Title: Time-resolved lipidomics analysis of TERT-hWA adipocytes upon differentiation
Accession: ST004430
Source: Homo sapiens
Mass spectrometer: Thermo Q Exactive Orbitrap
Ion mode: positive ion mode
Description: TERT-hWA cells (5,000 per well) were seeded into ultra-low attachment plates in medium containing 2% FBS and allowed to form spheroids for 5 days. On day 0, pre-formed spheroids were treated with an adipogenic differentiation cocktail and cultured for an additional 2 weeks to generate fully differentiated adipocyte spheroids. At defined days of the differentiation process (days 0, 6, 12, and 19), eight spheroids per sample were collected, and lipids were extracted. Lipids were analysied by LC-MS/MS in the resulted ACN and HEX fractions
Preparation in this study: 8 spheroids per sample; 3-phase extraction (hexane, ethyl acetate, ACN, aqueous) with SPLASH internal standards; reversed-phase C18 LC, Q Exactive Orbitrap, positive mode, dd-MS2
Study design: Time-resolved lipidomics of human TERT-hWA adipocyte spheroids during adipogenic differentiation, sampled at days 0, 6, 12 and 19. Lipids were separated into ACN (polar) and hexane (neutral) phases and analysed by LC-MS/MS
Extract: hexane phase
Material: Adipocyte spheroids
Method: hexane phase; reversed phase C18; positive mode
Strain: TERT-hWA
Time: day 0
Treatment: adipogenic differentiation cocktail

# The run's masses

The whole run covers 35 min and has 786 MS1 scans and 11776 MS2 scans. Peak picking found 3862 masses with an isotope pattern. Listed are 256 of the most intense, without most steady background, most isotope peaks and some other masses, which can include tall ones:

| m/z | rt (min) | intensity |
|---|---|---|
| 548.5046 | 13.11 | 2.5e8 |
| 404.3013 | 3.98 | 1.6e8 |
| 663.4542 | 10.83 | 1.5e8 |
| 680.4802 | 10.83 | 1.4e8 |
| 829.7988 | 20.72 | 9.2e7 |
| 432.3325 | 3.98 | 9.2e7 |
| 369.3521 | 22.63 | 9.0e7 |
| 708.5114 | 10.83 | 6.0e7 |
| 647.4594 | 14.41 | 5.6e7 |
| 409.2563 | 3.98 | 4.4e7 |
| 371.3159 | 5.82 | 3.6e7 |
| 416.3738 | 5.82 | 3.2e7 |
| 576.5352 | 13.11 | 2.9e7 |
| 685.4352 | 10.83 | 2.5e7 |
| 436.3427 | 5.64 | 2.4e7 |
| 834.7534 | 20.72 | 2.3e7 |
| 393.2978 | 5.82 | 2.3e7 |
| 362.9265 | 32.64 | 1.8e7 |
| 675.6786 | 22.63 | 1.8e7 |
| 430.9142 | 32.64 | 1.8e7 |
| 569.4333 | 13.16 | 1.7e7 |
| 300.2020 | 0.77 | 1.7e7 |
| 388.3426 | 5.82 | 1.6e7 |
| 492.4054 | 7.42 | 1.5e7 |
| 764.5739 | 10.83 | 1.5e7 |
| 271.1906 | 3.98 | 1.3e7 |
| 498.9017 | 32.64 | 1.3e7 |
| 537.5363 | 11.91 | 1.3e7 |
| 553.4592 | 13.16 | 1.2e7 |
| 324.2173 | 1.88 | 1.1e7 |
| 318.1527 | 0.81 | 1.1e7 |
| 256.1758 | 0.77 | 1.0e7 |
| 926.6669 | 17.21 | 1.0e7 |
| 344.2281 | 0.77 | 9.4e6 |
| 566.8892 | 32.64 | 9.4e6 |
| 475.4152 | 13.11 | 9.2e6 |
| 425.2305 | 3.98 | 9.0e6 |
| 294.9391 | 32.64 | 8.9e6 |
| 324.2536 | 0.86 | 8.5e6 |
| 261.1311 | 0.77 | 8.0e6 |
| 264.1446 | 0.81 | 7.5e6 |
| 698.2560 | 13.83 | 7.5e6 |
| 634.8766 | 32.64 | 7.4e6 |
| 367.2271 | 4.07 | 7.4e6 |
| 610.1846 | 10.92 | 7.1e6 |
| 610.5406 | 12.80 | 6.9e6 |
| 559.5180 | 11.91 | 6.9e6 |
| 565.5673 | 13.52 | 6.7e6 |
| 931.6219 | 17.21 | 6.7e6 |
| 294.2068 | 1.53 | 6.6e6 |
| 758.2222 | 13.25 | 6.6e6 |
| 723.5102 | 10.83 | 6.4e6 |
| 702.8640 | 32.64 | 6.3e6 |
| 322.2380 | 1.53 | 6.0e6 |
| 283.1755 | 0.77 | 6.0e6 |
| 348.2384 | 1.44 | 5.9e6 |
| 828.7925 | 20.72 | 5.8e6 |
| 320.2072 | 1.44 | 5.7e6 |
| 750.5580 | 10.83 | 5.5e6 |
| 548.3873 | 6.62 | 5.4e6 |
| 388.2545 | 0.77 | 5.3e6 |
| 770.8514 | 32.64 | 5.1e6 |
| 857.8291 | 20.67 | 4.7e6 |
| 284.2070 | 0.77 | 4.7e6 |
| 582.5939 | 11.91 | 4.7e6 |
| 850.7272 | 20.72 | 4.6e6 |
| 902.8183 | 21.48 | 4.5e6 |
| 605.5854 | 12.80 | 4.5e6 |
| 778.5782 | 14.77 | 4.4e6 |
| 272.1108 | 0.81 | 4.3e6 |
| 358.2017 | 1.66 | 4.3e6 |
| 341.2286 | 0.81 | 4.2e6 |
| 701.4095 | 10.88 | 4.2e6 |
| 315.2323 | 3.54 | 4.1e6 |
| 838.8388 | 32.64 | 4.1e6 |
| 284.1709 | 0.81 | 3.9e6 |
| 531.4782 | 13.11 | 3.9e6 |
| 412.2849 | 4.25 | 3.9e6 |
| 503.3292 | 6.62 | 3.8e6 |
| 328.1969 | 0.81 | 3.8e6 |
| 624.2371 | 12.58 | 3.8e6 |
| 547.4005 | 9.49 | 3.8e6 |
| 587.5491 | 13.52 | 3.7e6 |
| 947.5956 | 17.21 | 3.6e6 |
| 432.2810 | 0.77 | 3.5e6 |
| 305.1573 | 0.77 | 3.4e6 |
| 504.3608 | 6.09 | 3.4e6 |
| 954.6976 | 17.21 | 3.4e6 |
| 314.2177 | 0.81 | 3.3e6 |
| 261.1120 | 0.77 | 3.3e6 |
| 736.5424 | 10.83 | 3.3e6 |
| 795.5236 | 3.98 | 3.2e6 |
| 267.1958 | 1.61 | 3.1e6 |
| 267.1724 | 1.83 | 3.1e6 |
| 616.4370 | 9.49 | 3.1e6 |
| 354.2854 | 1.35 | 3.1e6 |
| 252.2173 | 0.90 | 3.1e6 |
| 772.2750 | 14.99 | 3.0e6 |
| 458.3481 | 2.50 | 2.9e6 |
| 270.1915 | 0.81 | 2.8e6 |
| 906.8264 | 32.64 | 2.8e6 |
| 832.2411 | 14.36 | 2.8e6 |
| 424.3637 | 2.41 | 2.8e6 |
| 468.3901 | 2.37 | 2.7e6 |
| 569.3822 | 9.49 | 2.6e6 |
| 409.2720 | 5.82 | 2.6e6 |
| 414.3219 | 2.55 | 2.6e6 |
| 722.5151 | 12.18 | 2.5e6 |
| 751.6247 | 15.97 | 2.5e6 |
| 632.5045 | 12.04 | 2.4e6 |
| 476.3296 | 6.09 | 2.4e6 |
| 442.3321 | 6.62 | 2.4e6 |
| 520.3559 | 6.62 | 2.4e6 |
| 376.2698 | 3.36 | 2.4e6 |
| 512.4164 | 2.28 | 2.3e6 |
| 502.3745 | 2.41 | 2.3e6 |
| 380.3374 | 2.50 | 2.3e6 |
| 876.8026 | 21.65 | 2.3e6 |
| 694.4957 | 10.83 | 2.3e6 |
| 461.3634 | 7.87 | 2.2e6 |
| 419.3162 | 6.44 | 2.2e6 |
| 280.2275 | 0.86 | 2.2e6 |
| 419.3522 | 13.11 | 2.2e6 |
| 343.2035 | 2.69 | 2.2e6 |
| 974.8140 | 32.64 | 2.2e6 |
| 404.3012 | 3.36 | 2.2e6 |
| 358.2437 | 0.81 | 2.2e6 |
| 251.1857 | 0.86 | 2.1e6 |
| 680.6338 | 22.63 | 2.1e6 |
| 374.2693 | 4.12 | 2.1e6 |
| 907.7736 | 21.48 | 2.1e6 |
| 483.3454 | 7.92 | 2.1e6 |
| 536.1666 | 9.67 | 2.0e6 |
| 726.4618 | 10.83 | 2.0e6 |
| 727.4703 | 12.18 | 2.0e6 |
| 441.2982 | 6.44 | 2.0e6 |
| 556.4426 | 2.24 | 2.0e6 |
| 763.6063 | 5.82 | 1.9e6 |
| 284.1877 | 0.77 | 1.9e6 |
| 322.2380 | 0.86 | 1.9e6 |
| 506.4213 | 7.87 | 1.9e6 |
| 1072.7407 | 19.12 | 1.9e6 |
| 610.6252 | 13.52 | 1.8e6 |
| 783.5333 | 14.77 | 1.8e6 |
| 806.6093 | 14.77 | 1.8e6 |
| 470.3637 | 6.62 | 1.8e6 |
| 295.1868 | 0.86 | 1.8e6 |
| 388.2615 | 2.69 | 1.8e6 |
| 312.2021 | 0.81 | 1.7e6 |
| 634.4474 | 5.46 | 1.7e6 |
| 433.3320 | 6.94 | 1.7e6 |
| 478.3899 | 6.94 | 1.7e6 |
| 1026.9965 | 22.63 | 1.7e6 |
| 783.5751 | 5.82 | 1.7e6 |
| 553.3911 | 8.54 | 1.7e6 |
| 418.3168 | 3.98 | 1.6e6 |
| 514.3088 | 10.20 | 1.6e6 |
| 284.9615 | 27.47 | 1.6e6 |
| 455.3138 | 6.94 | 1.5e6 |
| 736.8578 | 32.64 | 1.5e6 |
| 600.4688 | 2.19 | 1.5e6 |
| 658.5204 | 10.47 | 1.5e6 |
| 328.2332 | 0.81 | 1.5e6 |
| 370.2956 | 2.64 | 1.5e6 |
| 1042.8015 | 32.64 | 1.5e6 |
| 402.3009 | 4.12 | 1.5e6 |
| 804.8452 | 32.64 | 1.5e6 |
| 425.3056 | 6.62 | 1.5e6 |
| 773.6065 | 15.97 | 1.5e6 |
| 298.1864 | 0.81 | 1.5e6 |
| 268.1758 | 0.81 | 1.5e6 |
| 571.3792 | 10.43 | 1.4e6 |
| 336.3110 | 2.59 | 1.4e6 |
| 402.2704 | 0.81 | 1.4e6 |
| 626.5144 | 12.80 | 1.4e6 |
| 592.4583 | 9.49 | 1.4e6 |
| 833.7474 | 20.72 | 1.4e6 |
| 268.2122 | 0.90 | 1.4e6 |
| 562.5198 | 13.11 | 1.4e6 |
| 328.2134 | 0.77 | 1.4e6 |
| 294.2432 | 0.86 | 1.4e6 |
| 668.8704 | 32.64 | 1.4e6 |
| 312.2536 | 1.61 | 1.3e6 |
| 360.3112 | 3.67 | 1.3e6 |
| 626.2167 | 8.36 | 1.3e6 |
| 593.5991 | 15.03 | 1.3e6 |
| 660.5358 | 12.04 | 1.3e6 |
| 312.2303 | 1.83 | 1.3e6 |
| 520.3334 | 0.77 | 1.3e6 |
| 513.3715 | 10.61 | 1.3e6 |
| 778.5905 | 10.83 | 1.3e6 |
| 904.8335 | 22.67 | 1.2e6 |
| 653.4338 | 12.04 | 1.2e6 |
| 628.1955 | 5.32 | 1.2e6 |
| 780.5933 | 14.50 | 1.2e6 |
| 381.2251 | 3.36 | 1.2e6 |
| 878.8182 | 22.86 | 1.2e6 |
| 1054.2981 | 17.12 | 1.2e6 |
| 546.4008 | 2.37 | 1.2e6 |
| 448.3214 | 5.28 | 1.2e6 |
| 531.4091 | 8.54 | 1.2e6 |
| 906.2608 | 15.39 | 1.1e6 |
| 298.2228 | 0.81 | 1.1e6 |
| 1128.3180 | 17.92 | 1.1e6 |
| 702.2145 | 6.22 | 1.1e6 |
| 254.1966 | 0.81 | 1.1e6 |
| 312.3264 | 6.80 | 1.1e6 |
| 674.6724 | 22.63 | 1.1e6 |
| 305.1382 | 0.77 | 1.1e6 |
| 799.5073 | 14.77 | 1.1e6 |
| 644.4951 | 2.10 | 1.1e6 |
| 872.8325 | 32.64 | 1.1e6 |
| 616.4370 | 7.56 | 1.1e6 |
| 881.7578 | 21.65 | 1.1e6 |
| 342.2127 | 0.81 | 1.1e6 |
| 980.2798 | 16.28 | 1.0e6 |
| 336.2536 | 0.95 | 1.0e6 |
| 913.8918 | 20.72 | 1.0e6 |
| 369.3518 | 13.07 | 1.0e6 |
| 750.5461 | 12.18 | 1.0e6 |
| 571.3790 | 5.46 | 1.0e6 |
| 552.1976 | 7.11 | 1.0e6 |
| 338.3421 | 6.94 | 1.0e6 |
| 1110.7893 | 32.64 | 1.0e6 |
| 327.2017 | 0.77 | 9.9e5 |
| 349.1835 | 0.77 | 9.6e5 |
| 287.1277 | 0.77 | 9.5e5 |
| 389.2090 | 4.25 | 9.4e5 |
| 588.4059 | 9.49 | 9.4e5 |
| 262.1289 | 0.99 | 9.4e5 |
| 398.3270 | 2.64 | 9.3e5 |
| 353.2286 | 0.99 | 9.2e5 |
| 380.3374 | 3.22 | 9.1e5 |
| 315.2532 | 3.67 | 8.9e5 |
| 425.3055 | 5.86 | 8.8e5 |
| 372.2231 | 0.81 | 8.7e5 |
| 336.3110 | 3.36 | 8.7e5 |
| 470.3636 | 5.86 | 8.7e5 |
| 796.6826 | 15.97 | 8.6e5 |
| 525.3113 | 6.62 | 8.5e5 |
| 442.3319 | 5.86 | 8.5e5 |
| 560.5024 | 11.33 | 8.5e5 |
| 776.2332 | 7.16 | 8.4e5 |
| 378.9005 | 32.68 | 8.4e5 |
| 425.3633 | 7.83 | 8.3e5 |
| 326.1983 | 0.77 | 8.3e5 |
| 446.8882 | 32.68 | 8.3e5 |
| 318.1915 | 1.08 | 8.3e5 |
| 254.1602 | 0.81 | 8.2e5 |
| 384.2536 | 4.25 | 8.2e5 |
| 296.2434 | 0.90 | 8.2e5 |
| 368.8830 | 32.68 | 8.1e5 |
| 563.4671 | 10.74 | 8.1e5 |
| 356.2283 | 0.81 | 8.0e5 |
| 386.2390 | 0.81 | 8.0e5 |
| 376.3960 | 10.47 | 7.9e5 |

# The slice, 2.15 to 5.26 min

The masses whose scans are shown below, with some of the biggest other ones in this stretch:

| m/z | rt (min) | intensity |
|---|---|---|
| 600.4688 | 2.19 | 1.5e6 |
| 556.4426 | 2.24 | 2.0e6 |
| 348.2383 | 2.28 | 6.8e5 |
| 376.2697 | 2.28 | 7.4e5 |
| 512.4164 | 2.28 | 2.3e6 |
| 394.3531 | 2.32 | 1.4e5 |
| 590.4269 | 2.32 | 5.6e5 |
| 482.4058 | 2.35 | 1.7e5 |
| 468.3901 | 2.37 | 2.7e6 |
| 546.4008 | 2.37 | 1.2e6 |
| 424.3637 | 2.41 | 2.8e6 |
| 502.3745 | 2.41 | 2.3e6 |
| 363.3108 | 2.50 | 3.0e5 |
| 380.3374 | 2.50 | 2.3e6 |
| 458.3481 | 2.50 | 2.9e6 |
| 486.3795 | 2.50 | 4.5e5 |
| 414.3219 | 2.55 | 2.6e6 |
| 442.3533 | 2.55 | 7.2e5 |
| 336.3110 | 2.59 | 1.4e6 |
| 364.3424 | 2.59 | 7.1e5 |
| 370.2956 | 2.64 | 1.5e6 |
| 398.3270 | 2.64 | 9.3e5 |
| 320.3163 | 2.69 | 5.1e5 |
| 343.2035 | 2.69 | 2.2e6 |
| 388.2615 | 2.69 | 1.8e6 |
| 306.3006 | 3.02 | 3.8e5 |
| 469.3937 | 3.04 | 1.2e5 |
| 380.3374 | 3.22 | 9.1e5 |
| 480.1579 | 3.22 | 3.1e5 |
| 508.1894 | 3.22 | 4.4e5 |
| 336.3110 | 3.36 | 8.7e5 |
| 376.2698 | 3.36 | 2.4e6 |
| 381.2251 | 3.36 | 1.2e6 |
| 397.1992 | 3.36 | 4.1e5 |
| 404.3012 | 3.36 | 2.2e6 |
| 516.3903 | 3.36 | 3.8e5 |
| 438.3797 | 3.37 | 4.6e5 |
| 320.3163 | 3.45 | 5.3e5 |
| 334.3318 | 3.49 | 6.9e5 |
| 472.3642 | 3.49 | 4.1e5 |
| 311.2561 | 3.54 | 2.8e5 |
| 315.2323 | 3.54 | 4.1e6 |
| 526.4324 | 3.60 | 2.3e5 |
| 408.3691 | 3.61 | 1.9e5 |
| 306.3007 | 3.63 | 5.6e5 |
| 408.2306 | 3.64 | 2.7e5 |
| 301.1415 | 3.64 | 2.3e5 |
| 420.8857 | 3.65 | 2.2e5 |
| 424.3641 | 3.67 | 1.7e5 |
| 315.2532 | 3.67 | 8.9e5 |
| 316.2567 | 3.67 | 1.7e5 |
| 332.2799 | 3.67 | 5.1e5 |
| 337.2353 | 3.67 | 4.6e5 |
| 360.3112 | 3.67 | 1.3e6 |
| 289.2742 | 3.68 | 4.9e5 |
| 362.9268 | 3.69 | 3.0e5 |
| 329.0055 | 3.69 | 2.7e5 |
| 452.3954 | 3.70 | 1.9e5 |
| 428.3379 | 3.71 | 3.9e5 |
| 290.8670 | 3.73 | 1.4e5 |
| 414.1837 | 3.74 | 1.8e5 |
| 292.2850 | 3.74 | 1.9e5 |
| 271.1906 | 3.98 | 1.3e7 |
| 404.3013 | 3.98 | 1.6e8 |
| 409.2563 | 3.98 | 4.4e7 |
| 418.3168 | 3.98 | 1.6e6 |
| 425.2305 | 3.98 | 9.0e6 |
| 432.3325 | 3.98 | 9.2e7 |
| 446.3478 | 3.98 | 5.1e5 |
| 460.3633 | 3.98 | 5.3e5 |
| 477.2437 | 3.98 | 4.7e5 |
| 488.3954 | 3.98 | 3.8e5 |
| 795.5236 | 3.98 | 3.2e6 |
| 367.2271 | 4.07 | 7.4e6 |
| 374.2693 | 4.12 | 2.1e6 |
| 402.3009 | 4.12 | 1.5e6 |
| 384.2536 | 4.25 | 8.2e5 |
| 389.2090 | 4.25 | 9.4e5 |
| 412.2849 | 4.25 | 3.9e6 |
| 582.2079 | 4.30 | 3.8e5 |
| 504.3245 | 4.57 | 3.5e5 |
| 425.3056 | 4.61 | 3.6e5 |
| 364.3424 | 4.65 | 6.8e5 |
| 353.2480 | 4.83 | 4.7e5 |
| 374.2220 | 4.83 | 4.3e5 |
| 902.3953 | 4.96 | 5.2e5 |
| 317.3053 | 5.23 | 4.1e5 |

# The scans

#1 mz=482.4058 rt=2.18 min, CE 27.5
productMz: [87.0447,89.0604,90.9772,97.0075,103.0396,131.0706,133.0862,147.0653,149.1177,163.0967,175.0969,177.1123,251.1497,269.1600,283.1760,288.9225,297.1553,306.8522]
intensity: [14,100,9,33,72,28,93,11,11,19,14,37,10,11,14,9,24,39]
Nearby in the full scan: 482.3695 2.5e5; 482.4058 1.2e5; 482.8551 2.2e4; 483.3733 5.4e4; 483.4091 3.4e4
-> Ion formula probably C25H56NO7+. Estimated probability 0.56. The spectrum may be mixed.
Possible structures for C25H52O7 [M+NH4]+ (probability):
CCCCCCCCCCCCCOCCOCCOCCOCCOCCOCCO 26%
CCCCCCCCCCCC(C)OCCOCCOCCOCCOCCOCCO (in silico) 3%
not listed 71%
Peaks:
87.0447 C4H7O2+
103.0396 C4H7O3+
131.0706 C6H11O3+
147.0653 C6H11O4+
149.1177 C7H17O3+
163.0967 C7H15O4+
175.0969 C8H15O4+
251.1497 C11H23O6+
269.1600 C11H25O7+
283.1760 C12H27O7+ (loss of C13H29N)

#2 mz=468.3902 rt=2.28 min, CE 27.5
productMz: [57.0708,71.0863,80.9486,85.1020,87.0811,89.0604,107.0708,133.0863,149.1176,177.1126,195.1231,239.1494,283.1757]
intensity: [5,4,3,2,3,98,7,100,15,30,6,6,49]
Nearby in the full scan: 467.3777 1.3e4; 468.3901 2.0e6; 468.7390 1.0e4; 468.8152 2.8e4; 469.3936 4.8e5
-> C24H54NO7+; most likely C24H50O7 as [M+NH4]+. No structure assigned. Estimated probability 0.79. Likely class: Organooxygen compounds.
Possible structures for C24H50O7 [M+NH4]+ (probability):
Hexaethylene glycol monododecyl ether, CCCCCCCCCCCCOCCOCCOCCOCCOCCOCCO 19%
not listed 81%
Peaks:
57.0708 C4H9+
71.0863 C5H11+
107.0708 C4H11O3+
149.1176 C7H17O3+
195.1231 C8H19O5+
239.1494 C10H23O6+
283.1757 C12H27O7+ (loss of C12H27N)

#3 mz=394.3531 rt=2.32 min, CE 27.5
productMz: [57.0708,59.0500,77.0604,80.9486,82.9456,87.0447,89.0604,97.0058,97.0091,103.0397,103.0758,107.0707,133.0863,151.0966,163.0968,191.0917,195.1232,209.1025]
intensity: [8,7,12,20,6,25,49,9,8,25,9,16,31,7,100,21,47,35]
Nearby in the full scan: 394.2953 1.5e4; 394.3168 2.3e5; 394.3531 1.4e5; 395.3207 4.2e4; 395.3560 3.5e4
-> Ion formula probably C21H48NO5+. Estimated probability 0.66. The spectrum may be mixed.
Possible structures for C21H44O5 [M+NH4]+ (probability):
2-[2-[2-(2-tridecoxyethoxy)ethoxy]ethoxy]ethanol, CCCCCCCCCCCCCOCCOCCOCCOCCO 18%
not listed 82%
Peaks:
57.0708 C4H9+
59.0500 C3H7O+
77.0604 C3H9O2+
87.0447 C4H7O2+
103.0397 C4H7O3+
103.0758 C5H11O2+
107.0707 C4H11O3+
151.0966 C6H15O4+
163.0968 C7H15O4+
195.1232 C8H19O5+ (loss of C13H29N)

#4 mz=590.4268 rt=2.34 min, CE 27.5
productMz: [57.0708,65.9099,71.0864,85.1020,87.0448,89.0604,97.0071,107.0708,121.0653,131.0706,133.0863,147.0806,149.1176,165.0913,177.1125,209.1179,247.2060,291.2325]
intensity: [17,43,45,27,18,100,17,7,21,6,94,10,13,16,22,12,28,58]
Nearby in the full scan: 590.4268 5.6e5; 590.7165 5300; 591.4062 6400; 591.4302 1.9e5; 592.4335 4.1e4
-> [M+NH4]+ of C31H56O9; a weak lead is CCCCCCCCCc1ccc(OCCOCCOCCOCCOCCOCCOCCOCCO)cc1 or something close to it. Estimated probability 0.53. Likely class: Phenol ethers.
Possible structures for C31H56O9 [M+NH4]+ (probability):
CCCCCCCCCc1ccc(OCCOCCOCCOCCOCCOCCOCCOCCO)cc1 42%
CCCCCCC(C)(C)c1ccc(OCCOCCOCCOCCOCCOCCOCCOCCO)cc1 7%
CCC(C)CCC(CC)c1ccc(OCCOCCOCCOCCOCCOCCOCCOCCO)cc1 3%
not listed 48%
Peaks:
57.0708 C4H9+
71.0864 C5H11+
85.1020 C6H13+
87.0448 C4H7O2+
107.0708 C4H11O3+
121.0653 C8H9O+
131.0706 C6H11O3+
147.0806 C10H11O+
149.1176 C7H17O3+
165.0913 C10H13O2+
209.1179 C12H17O3+
247.2060 C17H27O+
291.2325 C19H31O2+

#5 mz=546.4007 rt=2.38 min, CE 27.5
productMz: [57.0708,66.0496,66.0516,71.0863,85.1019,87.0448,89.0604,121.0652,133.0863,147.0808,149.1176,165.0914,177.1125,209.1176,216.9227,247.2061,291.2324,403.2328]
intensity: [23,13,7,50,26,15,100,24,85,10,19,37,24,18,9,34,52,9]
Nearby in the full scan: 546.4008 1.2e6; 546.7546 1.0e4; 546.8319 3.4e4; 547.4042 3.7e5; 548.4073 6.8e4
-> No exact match. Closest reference: Nonoxynol-9, CCCCCCCCCc1ccc(OCCOCCOCCOCCOCCOCCOCCOCCOCCO)cc1 ([M+NH4]+ 634.4525), shifted by -88.0524 (-C4H8O2). So [M+NH4]+ of C29H52O8. The link is tentative.
Peaks:
57.0708 C4H9+
71.0863 C5H11+
85.1019 C6H13+
87.0448 C4H7O2+
121.0652 C8H9O+
147.0808 C10H11O+
165.0914 C10H13O2+
209.1176 C12H17O3+
247.2061 C17H27O+
291.2324 C19H31O2+
403.2328 C20H35O8+ (loss of C9H21N)

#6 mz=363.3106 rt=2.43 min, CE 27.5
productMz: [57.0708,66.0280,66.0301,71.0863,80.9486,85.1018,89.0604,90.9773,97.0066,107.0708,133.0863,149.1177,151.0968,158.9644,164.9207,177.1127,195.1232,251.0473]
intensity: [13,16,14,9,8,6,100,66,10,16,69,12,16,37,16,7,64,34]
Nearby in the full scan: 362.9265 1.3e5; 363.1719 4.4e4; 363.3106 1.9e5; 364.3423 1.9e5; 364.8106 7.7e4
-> C20H43O5+; most likely C20H42O5 as [M+H]+. No structure assigned. Estimated probability 0.96. Likely class: Organooxygen compounds.
Peaks:
57.0708 C4H9+
71.0863 C5H11+
85.1018 C6H13+
107.0708 C4H11O3+
149.1177 C7H17O3+
151.0968 C6H15O4+
195.1232 C8H19O5+ (loss of C12H24)

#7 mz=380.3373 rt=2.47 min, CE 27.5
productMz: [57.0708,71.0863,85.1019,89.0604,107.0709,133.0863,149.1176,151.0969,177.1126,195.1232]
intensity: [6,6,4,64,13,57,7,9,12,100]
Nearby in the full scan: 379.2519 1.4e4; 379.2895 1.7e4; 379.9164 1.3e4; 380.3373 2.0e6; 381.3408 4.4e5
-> Elutes with scan 6, and the two masses fit one molecule, C20H42O5, as [M+H]+ there and [M+NH4]+ here. [M+NH4]+ of C20H42O5; a weak lead is 3,6,9,12-Tetraoxatetracosan-1-ol, CCCCCCCCCCCCOCCOCCOCCOCCO or something close to it. Estimated probability 0.69.
Peaks:
57.0708 C4H9+
71.0863 C5H11+
85.1019 C6H13+
107.0709 C4H11O3+
149.1176 C7H17O3+
151.0969 C6H15O4+
195.1232 C8H19O5+ (loss of C12H27N)

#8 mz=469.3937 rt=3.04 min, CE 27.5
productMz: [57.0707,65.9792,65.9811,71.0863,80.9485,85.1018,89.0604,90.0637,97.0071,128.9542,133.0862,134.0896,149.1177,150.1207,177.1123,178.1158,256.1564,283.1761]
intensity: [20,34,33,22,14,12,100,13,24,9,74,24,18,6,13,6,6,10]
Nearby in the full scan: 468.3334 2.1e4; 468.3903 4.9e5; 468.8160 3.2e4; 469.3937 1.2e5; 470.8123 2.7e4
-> C24H54NO7+; most likely C24H50O7 as [M+NH4]+. No structure assigned. Estimated probability 0.72. Likely class: Organooxygen compounds. The selected precursor is its M+1 isotope peak.

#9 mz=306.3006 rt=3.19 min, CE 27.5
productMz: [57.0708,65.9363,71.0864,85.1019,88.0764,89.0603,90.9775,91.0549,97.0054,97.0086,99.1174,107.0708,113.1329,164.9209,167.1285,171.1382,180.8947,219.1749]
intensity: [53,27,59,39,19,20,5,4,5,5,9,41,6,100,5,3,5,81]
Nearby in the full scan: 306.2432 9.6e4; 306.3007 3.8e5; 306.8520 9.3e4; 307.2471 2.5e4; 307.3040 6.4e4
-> C17H40NO3+; most likely C17H36O3 as [M+NH4]+. No structure assigned. Estimated probability 0.81.
Possible structures for C17H36O3 [M+NH4]+ (probability):
2-(2-tridecoxyethoxy)ethanol, CCCCCCCCCCCCCOCCOCCO 22%
2-[2-(11-methyldodecoxy)ethoxy]ethanol, CC(C)CCCCCCCCCCOCCOCCO 4%
not listed 74%
Peaks:
57.0708 C4H9+
71.0864 C5H11+
85.1019 C6H13+
99.1174 C7H15+
107.0708 C4H11O3+ (loss of C13H29N)
113.1329 C8H17+

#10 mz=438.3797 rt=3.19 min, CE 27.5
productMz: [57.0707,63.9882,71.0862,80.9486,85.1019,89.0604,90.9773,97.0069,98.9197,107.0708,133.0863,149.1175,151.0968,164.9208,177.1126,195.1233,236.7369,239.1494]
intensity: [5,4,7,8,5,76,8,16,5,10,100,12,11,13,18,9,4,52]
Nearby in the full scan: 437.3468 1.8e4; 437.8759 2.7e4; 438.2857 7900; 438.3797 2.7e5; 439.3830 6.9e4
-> C23H52NO6+; most likely C23H48O6 as [M+NH4]+. No structure assigned. Estimated probability 0.87. Likely class: Organooxygen compounds.
Possible structures for C23H48O6 [M+NH4]+ (probability):
2-[2-[2-[2-(2-tridecoxyethoxy)ethoxy]ethoxy]ethoxy]ethanol, CCCCCCCCCCCCCOCCOCCOCCOCCOCCO 13%
CCCCCCCCCCCC(C)OCCOCCOCCOCCOCCO (in silico) 8%
CCCCCCCC(CCCCC)OCCOCCOCCOCCOCCO 3%
not listed 76%
Peaks:
57.0707 C4H9+
71.0862 C5H11+
85.1019 C6H13+
107.0708 C4H11O3+
149.1175 C7H17O3+
151.0968 C6H15O4+
195.1233 C8H19O5+
239.1494 C10H23O6+ (loss of C13H29N)

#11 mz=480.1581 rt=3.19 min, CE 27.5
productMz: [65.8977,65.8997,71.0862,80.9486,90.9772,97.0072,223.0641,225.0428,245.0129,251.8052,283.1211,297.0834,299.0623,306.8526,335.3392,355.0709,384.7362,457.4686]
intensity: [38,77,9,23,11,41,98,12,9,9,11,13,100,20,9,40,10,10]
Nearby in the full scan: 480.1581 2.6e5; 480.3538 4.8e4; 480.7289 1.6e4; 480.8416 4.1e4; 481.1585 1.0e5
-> Likely siloxane background ion. Estimated probability 0.95.

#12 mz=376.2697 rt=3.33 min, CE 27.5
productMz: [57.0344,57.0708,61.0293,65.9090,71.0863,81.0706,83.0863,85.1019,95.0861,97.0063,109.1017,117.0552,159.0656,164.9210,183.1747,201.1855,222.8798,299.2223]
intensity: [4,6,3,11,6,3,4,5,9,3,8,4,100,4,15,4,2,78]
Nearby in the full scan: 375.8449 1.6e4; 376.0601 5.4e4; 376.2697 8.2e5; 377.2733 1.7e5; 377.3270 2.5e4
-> C19H38NO6+; most likely C19H34O6 as [M+NH4]+. No structure assigned. Estimated probability 1.00. Likely class: Glycerolipids.
Peaks:
57.0708 C4H9+
71.0863 C5H11+
85.1019 C6H13+
95.0861 C7H11+
109.1017 C8H13+
159.0656 C7H11O4+
183.1747 C12H23O+ (loss of C7H15NO5)
299.2223 C17H31O4+ (loss of C2H7NO2)

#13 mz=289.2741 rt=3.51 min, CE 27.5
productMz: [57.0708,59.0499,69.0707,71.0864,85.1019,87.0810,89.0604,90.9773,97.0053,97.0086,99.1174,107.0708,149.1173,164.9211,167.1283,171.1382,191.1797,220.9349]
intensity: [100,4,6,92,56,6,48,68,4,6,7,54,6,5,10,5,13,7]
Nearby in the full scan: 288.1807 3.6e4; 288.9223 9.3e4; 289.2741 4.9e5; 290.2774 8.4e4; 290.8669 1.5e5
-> C17H37O3+; most likely C17H36O3 as [M+H]+. No structure assigned. Estimated probability 0.98. Likely class: Organooxygen compounds.
Peaks:
57.0708 C4H9+
69.0707 C5H9+
71.0864 C5H11+
85.1019 C6H13+
87.0810 C5H11O+
99.1174 C7H15+ (loss of C10H22O3)
107.0708 C4H11O3+ (loss of C13H26)
149.1173 C7H17O3+ (loss of C10H20)
191.1797 C14H23+

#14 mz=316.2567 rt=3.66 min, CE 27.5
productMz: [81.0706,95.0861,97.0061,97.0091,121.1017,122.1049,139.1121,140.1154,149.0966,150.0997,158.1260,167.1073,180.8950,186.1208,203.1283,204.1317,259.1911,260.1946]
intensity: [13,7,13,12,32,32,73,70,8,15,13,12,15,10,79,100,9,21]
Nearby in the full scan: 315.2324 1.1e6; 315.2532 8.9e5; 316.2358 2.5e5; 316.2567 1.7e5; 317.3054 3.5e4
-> Ion formula C18H35O4+; adduct and structure open. The selected precursor is its M+1 isotope peak. The spectrum may be mixed.

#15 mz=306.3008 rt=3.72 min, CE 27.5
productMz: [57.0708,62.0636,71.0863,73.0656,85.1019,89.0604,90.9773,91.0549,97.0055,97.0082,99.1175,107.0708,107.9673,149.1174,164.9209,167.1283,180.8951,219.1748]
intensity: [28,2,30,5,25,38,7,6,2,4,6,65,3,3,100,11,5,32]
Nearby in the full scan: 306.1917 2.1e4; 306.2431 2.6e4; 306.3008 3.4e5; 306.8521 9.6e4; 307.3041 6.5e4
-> C17H40NO3+; most likely C17H36O3 as [M+NH4]+. No structure assigned. Estimated probability 0.82.
Possible structures for C17H36O3 [M+NH4]+ (probability):
2-(2-tridecoxyethoxy)ethanol, CCCCCCCCCCCCCOCCOCCO 22%
2-[2-(11-methyldodecoxy)ethoxy]ethanol, CC(C)CCCCCCCCCCOCCOCCO 4%
not listed 74%
Peaks:
57.0708 C4H9+
71.0863 C5H11+
73.0656 C4H9O+
85.1019 C6H13+
99.1175 C7H15+
107.0708 C4H11O3+ (loss of C13H29N)

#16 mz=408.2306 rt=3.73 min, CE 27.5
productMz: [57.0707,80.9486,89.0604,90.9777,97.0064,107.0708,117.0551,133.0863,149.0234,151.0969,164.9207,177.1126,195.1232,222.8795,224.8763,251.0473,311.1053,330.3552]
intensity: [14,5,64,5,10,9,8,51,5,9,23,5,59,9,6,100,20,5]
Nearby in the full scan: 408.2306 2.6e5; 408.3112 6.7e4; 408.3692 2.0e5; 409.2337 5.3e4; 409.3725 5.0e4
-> Fragments with one fitting formula: 151.0969 C6H15O4+, 133.0863 C6H13O3+, 117.0551 C5H9O3+, 107.0708 C4H11O3+, 89.0604 C4H9O2+. The spectrum may be mixed.

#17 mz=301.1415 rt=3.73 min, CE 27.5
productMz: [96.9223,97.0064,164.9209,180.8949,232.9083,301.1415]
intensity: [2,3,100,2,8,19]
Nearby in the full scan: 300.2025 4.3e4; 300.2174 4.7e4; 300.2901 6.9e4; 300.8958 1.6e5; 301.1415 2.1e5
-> Ion formula C16H22NaO4+; adduct and structure open. This ion alone may not settle the call. Much of the strong signal is not assigned to this ion. The spectrum may be mixed.

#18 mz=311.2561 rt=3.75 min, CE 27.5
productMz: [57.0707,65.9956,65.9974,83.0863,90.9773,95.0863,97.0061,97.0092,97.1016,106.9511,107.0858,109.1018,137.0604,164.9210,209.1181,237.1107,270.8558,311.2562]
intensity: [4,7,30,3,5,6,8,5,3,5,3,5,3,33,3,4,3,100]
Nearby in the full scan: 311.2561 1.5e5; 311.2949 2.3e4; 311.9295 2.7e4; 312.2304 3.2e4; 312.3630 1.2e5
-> Ion formula C17H36NaO3+; adduct and structure open. This ion alone may not settle the call.

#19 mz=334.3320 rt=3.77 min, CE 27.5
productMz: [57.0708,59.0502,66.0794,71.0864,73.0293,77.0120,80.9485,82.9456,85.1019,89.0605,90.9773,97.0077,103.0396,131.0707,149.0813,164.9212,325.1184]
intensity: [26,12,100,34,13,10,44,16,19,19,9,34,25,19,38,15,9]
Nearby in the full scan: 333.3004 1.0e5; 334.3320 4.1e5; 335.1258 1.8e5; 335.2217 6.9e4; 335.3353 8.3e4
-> Ion formula probably C19H44NO3+. A better scan would help confirm this. Much of the strong signal is not assigned to this ion.

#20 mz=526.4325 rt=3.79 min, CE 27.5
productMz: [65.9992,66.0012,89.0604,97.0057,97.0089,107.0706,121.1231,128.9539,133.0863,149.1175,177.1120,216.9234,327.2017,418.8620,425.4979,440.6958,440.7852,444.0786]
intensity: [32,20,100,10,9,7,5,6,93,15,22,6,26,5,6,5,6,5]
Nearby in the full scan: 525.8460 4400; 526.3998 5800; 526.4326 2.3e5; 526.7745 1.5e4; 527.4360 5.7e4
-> C27H60NO8+; most likely C27H56O8 as [M+NH4]+. No structure assigned. Estimated probability 0.92. Likely class: Organooxygen compounds. A better scan would help confirm this.
Possible structures for C27H56O8 [M+NH4]+ (probability):
CCCCCCCCCCCCCOCCOCCOCCOCCOCCOCCOCCO 17%
CCCCCCCCCCCC(C)OCCOCCOCCOCCOCCOCCOCCO (in silico) 9%
not listed 74%
Peaks:
107.0706 C4H11O3+
149.1175 C7H17O3+
327.2017 C14H31O8+ (loss of C13H29N)

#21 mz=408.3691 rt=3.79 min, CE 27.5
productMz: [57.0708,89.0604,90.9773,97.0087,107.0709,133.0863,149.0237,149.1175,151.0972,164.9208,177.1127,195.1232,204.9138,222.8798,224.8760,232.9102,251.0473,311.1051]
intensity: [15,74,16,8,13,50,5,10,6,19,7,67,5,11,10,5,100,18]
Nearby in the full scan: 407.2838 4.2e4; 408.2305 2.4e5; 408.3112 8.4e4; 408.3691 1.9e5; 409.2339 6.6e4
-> Ion formula probably C22H50NO5+. Estimated probability 0.64. The spectrum may be mixed.
Possible structures for C22H46O5 [M+NH4]+ (probability):
2-[2-[2-(2-tetradecoxyethoxy)ethoxy]ethoxy]ethanol, CCCCCCCCCCCCCCOCCOCCOCCOCCO 39%
CCCCCCCCCCCCC(C)OCCOCCOCCOCCO (in silico) 3%
not listed 58%
Peaks:
57.0708 C4H9+
107.0709 C4H11O3+
149.1175 C7H17O3+
151.0972 C6H15O4+
195.1232 C8H19O5+

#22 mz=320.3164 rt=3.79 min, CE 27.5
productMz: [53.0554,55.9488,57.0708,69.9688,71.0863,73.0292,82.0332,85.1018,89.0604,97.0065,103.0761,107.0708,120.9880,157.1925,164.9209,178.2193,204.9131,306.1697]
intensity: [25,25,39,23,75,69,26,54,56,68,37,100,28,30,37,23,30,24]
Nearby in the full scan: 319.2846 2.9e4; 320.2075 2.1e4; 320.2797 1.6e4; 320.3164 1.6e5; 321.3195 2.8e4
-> Ion formula probably C18H42NO3+. Estimated probability 0.59.
Possible structures for C18H38O3 [M+NH4]+ (probability):
2-(2-tetradecoxyethoxy)ethanol, CCCCCCCCCCCCCCOCCOCCO 34%
not listed 66%
Peaks:
57.0708 C4H9+
71.0863 C5H11+
73.0292 C3H5O2+
85.1018 C6H13+
103.0761 C5H11O2+
107.0708 C4H11O3+

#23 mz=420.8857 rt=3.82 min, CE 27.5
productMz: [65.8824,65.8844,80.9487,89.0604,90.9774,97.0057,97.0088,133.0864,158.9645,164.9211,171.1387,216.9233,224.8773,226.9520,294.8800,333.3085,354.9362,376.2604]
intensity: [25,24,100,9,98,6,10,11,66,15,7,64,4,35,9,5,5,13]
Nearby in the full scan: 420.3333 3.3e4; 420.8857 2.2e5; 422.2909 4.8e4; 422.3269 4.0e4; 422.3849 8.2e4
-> Likely inorganic or metal-containing ion. Estimated probability 0.80.

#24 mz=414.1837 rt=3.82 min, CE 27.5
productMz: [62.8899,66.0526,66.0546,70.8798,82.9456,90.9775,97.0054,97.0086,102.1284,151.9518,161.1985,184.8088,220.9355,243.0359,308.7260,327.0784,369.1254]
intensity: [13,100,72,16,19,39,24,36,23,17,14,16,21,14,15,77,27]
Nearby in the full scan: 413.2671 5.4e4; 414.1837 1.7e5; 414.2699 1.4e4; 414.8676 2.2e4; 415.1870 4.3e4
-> Neutral losses: C2H7N to 369.1254. Fragments with one fitting formula: 102.1284 C6H16N+.

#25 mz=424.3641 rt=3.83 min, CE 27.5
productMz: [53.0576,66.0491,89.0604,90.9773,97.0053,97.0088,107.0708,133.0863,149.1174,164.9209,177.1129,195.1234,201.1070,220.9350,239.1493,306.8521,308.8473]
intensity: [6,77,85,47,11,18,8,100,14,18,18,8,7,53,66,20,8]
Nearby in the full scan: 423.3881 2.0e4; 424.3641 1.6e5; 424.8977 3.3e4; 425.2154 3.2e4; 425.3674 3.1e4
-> Likely Laureth-5, CCCCCCCCCCCCOCCOCCOCCOCCOCCO or a close isomer (C22H46O6, [M+NH4]+). A better scan would help confirm this. Estimated probability 0.72.
Peaks:
107.0708 C4H11O3+
149.1174 C7H17O3+
195.1234 C8H19O5+
239.1493 C10H23O6+ (loss of C12H27N)

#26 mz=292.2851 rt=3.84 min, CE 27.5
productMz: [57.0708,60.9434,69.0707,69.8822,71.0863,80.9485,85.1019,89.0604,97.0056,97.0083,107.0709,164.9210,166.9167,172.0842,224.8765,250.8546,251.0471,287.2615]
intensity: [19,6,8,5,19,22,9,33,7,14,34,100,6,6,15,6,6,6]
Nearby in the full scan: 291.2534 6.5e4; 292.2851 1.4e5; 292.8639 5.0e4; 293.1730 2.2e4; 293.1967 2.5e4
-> C16H38NO3+; most likely C16H34O3 as [M+NH4]+. No structure assigned. Much of the strong signal is not assigned to this ion.

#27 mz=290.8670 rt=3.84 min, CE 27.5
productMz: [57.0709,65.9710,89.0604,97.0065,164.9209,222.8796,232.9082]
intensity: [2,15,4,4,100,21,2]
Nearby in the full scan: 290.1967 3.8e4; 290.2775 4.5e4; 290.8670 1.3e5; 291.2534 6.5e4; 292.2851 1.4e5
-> Likely inorganic or metal-containing ion. Estimated probability 0.80.

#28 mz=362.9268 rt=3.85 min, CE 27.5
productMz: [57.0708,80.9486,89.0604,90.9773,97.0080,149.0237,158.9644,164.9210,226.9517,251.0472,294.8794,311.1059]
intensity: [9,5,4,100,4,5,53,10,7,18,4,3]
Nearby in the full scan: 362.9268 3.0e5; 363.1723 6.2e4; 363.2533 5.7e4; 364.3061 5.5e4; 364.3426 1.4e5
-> Likely salt cluster ion. Estimated probability 0.94.

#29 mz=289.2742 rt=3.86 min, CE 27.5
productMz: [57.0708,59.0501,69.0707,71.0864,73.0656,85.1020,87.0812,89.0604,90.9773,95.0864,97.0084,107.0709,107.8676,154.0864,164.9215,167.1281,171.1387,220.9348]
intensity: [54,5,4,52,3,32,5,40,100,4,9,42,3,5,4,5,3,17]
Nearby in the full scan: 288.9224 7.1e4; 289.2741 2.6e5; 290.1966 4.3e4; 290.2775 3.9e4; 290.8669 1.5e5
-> C17H37O3+; most likely C17H36O3 as [M+H]+. No structure assigned. Estimated probability 0.98. Likely class: Organooxygen compounds.
Peaks:
57.0708 C4H9+
59.0501 C3H7O+
69.0707 C5H9+
71.0864 C5H11+
85.1020 C6H13+
87.0812 C5H11O+
107.0709 C4H11O3+ (loss of C13H26)

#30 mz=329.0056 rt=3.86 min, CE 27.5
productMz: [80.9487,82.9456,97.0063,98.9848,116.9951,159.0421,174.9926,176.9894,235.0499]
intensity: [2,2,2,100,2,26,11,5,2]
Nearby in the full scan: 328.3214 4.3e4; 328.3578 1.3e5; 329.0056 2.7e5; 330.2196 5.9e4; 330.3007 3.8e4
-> Ion formula probably C9H19Cl3O4P+. The selected precursor is its M+2 isotope peak.

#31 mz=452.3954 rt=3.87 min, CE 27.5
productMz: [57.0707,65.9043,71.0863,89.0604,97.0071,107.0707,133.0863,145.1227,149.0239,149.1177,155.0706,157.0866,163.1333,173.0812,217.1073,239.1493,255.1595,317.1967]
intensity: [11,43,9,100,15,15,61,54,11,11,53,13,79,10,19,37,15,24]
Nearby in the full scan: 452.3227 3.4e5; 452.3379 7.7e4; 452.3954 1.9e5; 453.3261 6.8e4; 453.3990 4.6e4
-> C24H54NO6+; most likely C24H50O6 as [M+NH4]+. No structure assigned. Estimated probability 0.78. The spectrum may be mixed.
Possible structures for C24H50O6 [M+NH4]+ (probability):
CCCCCCCCCCCCCCOCCOCCOCCOCCOCCO 19%
CCCCCCCCCCOCCOCCOCCOCCOCCOCCCC 9%
not listed 72%
Peaks:
57.0707 C4H9+
71.0863 C5H11+
107.0707 C4H11O3+
145.1227 C8H17O2+
149.1177 C7H17O3+
155.0706 C8H11O3+
157.0866 C8H13O3+
163.1333 C8H19O3+
173.0812 C8H13O4+
239.1493 C10H23O6+

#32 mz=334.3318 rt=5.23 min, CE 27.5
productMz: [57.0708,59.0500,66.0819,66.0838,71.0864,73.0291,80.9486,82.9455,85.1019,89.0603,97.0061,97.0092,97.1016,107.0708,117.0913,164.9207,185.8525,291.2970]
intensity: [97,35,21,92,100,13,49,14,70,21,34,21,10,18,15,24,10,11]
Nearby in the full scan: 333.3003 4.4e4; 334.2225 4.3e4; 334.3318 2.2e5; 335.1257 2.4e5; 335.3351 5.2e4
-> Ion formula C19H44NO3+; adduct and structure open. This ion alone may not settle the call. Estimated probability 0.97.
Peaks:
57.0708 C4H9+
59.0500 C3H7O+
71.0864 C5H11+
73.0291 C3H5O2+
85.1019 C6H13+
97.1016 C7H13+
107.0708 C4H11O3+
117.0913 C6H13O2+

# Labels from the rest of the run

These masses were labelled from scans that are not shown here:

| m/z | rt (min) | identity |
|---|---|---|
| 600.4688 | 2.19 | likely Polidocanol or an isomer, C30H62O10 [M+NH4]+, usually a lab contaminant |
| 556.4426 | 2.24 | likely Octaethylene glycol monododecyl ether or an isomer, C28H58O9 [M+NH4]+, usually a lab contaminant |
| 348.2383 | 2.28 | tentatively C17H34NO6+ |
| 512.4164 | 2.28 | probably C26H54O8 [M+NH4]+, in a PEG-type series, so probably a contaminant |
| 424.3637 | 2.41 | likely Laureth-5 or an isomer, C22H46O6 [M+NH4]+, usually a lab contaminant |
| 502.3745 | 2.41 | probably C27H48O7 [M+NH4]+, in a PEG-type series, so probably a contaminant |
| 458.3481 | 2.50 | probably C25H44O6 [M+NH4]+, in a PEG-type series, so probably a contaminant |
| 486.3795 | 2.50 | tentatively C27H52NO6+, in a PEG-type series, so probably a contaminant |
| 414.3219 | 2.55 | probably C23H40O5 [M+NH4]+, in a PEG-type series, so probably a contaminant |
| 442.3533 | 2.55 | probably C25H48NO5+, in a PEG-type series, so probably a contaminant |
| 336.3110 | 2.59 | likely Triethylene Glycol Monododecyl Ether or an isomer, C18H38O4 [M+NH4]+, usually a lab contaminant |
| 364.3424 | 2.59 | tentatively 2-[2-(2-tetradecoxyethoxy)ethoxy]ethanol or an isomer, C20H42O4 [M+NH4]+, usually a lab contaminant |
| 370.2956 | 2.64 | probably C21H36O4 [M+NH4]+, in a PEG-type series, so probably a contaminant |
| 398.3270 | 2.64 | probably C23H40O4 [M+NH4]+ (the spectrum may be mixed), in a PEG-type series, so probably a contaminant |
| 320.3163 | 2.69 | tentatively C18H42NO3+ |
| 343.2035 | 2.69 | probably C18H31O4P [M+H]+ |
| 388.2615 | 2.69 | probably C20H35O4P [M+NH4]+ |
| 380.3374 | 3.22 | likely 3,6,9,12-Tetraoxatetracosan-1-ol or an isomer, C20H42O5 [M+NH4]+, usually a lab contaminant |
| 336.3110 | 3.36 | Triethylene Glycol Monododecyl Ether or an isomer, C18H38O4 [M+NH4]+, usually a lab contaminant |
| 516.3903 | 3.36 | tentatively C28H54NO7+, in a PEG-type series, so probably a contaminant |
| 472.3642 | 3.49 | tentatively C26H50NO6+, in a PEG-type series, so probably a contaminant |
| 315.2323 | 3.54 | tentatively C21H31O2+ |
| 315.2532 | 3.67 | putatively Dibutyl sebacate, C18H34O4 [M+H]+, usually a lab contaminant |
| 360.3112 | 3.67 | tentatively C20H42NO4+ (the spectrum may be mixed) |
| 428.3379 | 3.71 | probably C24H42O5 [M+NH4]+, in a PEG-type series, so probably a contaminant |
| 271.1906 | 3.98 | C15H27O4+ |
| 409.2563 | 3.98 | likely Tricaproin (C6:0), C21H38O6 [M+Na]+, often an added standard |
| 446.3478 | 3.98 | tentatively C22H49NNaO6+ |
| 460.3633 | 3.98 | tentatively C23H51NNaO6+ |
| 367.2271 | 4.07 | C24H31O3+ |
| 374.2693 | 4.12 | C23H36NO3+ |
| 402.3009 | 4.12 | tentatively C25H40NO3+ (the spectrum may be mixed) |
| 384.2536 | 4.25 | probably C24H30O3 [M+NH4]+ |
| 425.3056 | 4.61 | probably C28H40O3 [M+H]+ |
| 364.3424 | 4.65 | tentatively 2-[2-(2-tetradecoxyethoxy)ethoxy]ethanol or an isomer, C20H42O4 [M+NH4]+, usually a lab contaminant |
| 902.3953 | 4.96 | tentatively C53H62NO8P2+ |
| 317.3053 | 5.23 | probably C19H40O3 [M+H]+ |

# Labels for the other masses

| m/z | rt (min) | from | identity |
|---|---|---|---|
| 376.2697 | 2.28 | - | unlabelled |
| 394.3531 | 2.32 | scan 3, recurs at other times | tentatively C21H48NO5+ (the spectrum may be mixed) (perhaps background, or a peak's tail) |
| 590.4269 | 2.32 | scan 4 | tentatively CCCCCCCCCc1ccc(OCCOCCOCCOCCOCCOCCOCCOCCO)cc1 or an isomer, C31H56O9 [M+NH4]+, usually a lab contaminant |
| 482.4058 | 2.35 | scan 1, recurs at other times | tentatively C25H56NO7+ (the spectrum may be mixed) (perhaps background, or a peak's tail) |
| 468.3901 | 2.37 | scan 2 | probably C24H50O7 [M+NH4]+, in a PEG-type series, so probably a contaminant |
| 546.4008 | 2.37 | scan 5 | probably C29H52O8 [M+NH4]+, in a PEG-type series, so probably a contaminant |
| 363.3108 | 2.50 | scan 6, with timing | probably [M+H]+ of the molecule that gives 380.3374 (tentatively 3,6,9,12-Tetraoxatetracosan-1-ol or an isomer), usually a lab contaminant |
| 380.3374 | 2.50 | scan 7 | tentatively 3,6,9,12-Tetraoxatetracosan-1-ol or an isomer, C20H42O5 [M+NH4]+, usually a lab contaminant |
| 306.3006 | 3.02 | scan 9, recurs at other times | probably C17H36O3 [M+NH4]+ (perhaps background, or a peak's tail) |
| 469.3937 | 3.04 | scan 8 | perhaps an isotope peak of C24H54NO7+ |
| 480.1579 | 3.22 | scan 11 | probably a siloxane background ion |
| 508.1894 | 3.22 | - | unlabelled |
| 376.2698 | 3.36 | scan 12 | probably C19H34O6 [M+NH4]+ |
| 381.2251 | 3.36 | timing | probably [M+Na]+ of the molecule that gives 376.2698 (C19H34O6) |
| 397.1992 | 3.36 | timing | probably [M+K]+ of the molecule that gives 376.2698 (C19H34O6) |
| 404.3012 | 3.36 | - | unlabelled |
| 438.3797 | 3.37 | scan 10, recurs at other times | probably C23H48O6 [M+NH4]+ (perhaps background, or a peak's tail) |
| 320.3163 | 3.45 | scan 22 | tentatively C18H42NO3+ |
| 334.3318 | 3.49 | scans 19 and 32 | tentatively C19H44NO3+ (the spectrum may be mixed) |
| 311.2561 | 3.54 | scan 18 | probably C17H36NaO3+ |
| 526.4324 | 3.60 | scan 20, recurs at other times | probably C27H56O8 [M+NH4]+ (perhaps background, or a peak's tail) |
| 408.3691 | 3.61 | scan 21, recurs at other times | tentatively C22H50NO5+ (the spectrum may be mixed) (perhaps background, or a peak's tail) |
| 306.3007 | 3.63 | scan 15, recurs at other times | probably C17H36O3 [M+NH4]+ (perhaps background, or a peak's tail) |
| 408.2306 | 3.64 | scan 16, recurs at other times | unlabelled (perhaps background, or a peak's tail) |
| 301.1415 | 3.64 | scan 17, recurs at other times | probably C16H22NaO4+ (the spectrum may be mixed) (perhaps background, or a peak's tail) |
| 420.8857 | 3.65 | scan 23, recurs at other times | probably an inorganic or metal-containing ion (perhaps background, or a peak's tail) |
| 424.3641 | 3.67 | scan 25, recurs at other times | likely Laureth-5 or an isomer, C22H46O6 [M+NH4]+, usually a lab contaminant (perhaps background, or a peak's tail) |
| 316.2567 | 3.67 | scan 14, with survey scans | probably an isotope peak of 315.2532 |
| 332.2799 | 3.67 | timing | probably [M+NH4]+ of the molecule that gives 315.2532 (putatively Dibutyl sebacate), usually a lab contaminant |
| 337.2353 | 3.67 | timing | probably [M+Na]+ of the molecule that gives 315.2532 (putatively Dibutyl sebacate), usually a lab contaminant |
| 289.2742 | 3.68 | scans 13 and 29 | probably C17H36O3 [M+H]+ |
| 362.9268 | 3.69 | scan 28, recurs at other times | probably a salt cluster ion (perhaps background, or a peak's tail) |
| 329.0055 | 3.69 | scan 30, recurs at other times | perhaps an isotope peak of C9H19Cl3O4P+ (perhaps background, or a peak's tail) |
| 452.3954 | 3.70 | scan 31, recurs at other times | probably C24H50O6 [M+NH4]+ (the spectrum may be mixed) (perhaps background, or a peak's tail) |
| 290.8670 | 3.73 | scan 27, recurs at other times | probably an inorganic or metal-containing ion (perhaps background, or a peak's tail) |
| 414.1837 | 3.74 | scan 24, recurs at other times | unlabelled (perhaps background, or a peak's tail) |
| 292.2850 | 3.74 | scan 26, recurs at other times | probably C16H34O3 [M+NH4]+ (the spectrum may be mixed) (perhaps background, or a peak's tail) |
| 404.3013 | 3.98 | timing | probably [M+NH4]+ of the molecule that gives 409.2563 (likely Tricaproin (C6:0)), often an added standard |
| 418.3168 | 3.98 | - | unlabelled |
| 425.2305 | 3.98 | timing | probably [M+K]+ of the molecule that gives 409.2563 (likely Tricaproin (C6:0)), often an added standard |
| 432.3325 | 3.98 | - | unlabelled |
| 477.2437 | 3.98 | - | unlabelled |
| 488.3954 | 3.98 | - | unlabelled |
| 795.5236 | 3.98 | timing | probably [2M+Na]+ of the molecule that gives 409.2563 (likely Tricaproin (C6:0)), often an added standard |
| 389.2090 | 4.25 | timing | probably [M+Na]+ of the molecule that gives 384.2536 (C24H30O3) |
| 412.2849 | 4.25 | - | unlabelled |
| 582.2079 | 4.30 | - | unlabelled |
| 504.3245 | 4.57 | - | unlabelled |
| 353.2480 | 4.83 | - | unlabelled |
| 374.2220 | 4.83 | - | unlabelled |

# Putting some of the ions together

- At 2.50 min, 2 masses probably come from one molecule, tentatively 3,6,9,12-Tetraoxatetracosan-1-ol or an isomer (C20H42O5), usually a lab contaminant: 380.3374 [M+NH4]+ and 363.3108 [M+H]+.
- At 3.36 min, 3 masses probably come from one molecule, C19H34O6: 376.2698 [M+NH4]+, 381.2251 [M+Na]+ and 397.1992 [M+K]+.
- At 3.67 min, 3 masses probably come from one molecule, putatively Dibutyl sebacate (C18H34O4), usually a lab contaminant: 315.2532 [M+H]+, 337.2353 [M+Na]+ and 332.2799 [M+NH4]+.
- At 3.98 min, 4 masses probably come from one molecule, likely Tricaproin (C6:0) (C21H38O6), often an added standard: 409.2563 [M+Na]+, 404.3013 [M+NH4]+, 425.2305 [M+K]+ and 795.5236 [2M+Na]+.
- At 4.25 min, 2 masses probably come from one molecule, C24H30O3: 384.2536 [M+NH4]+ and 389.2090 [M+Na]+.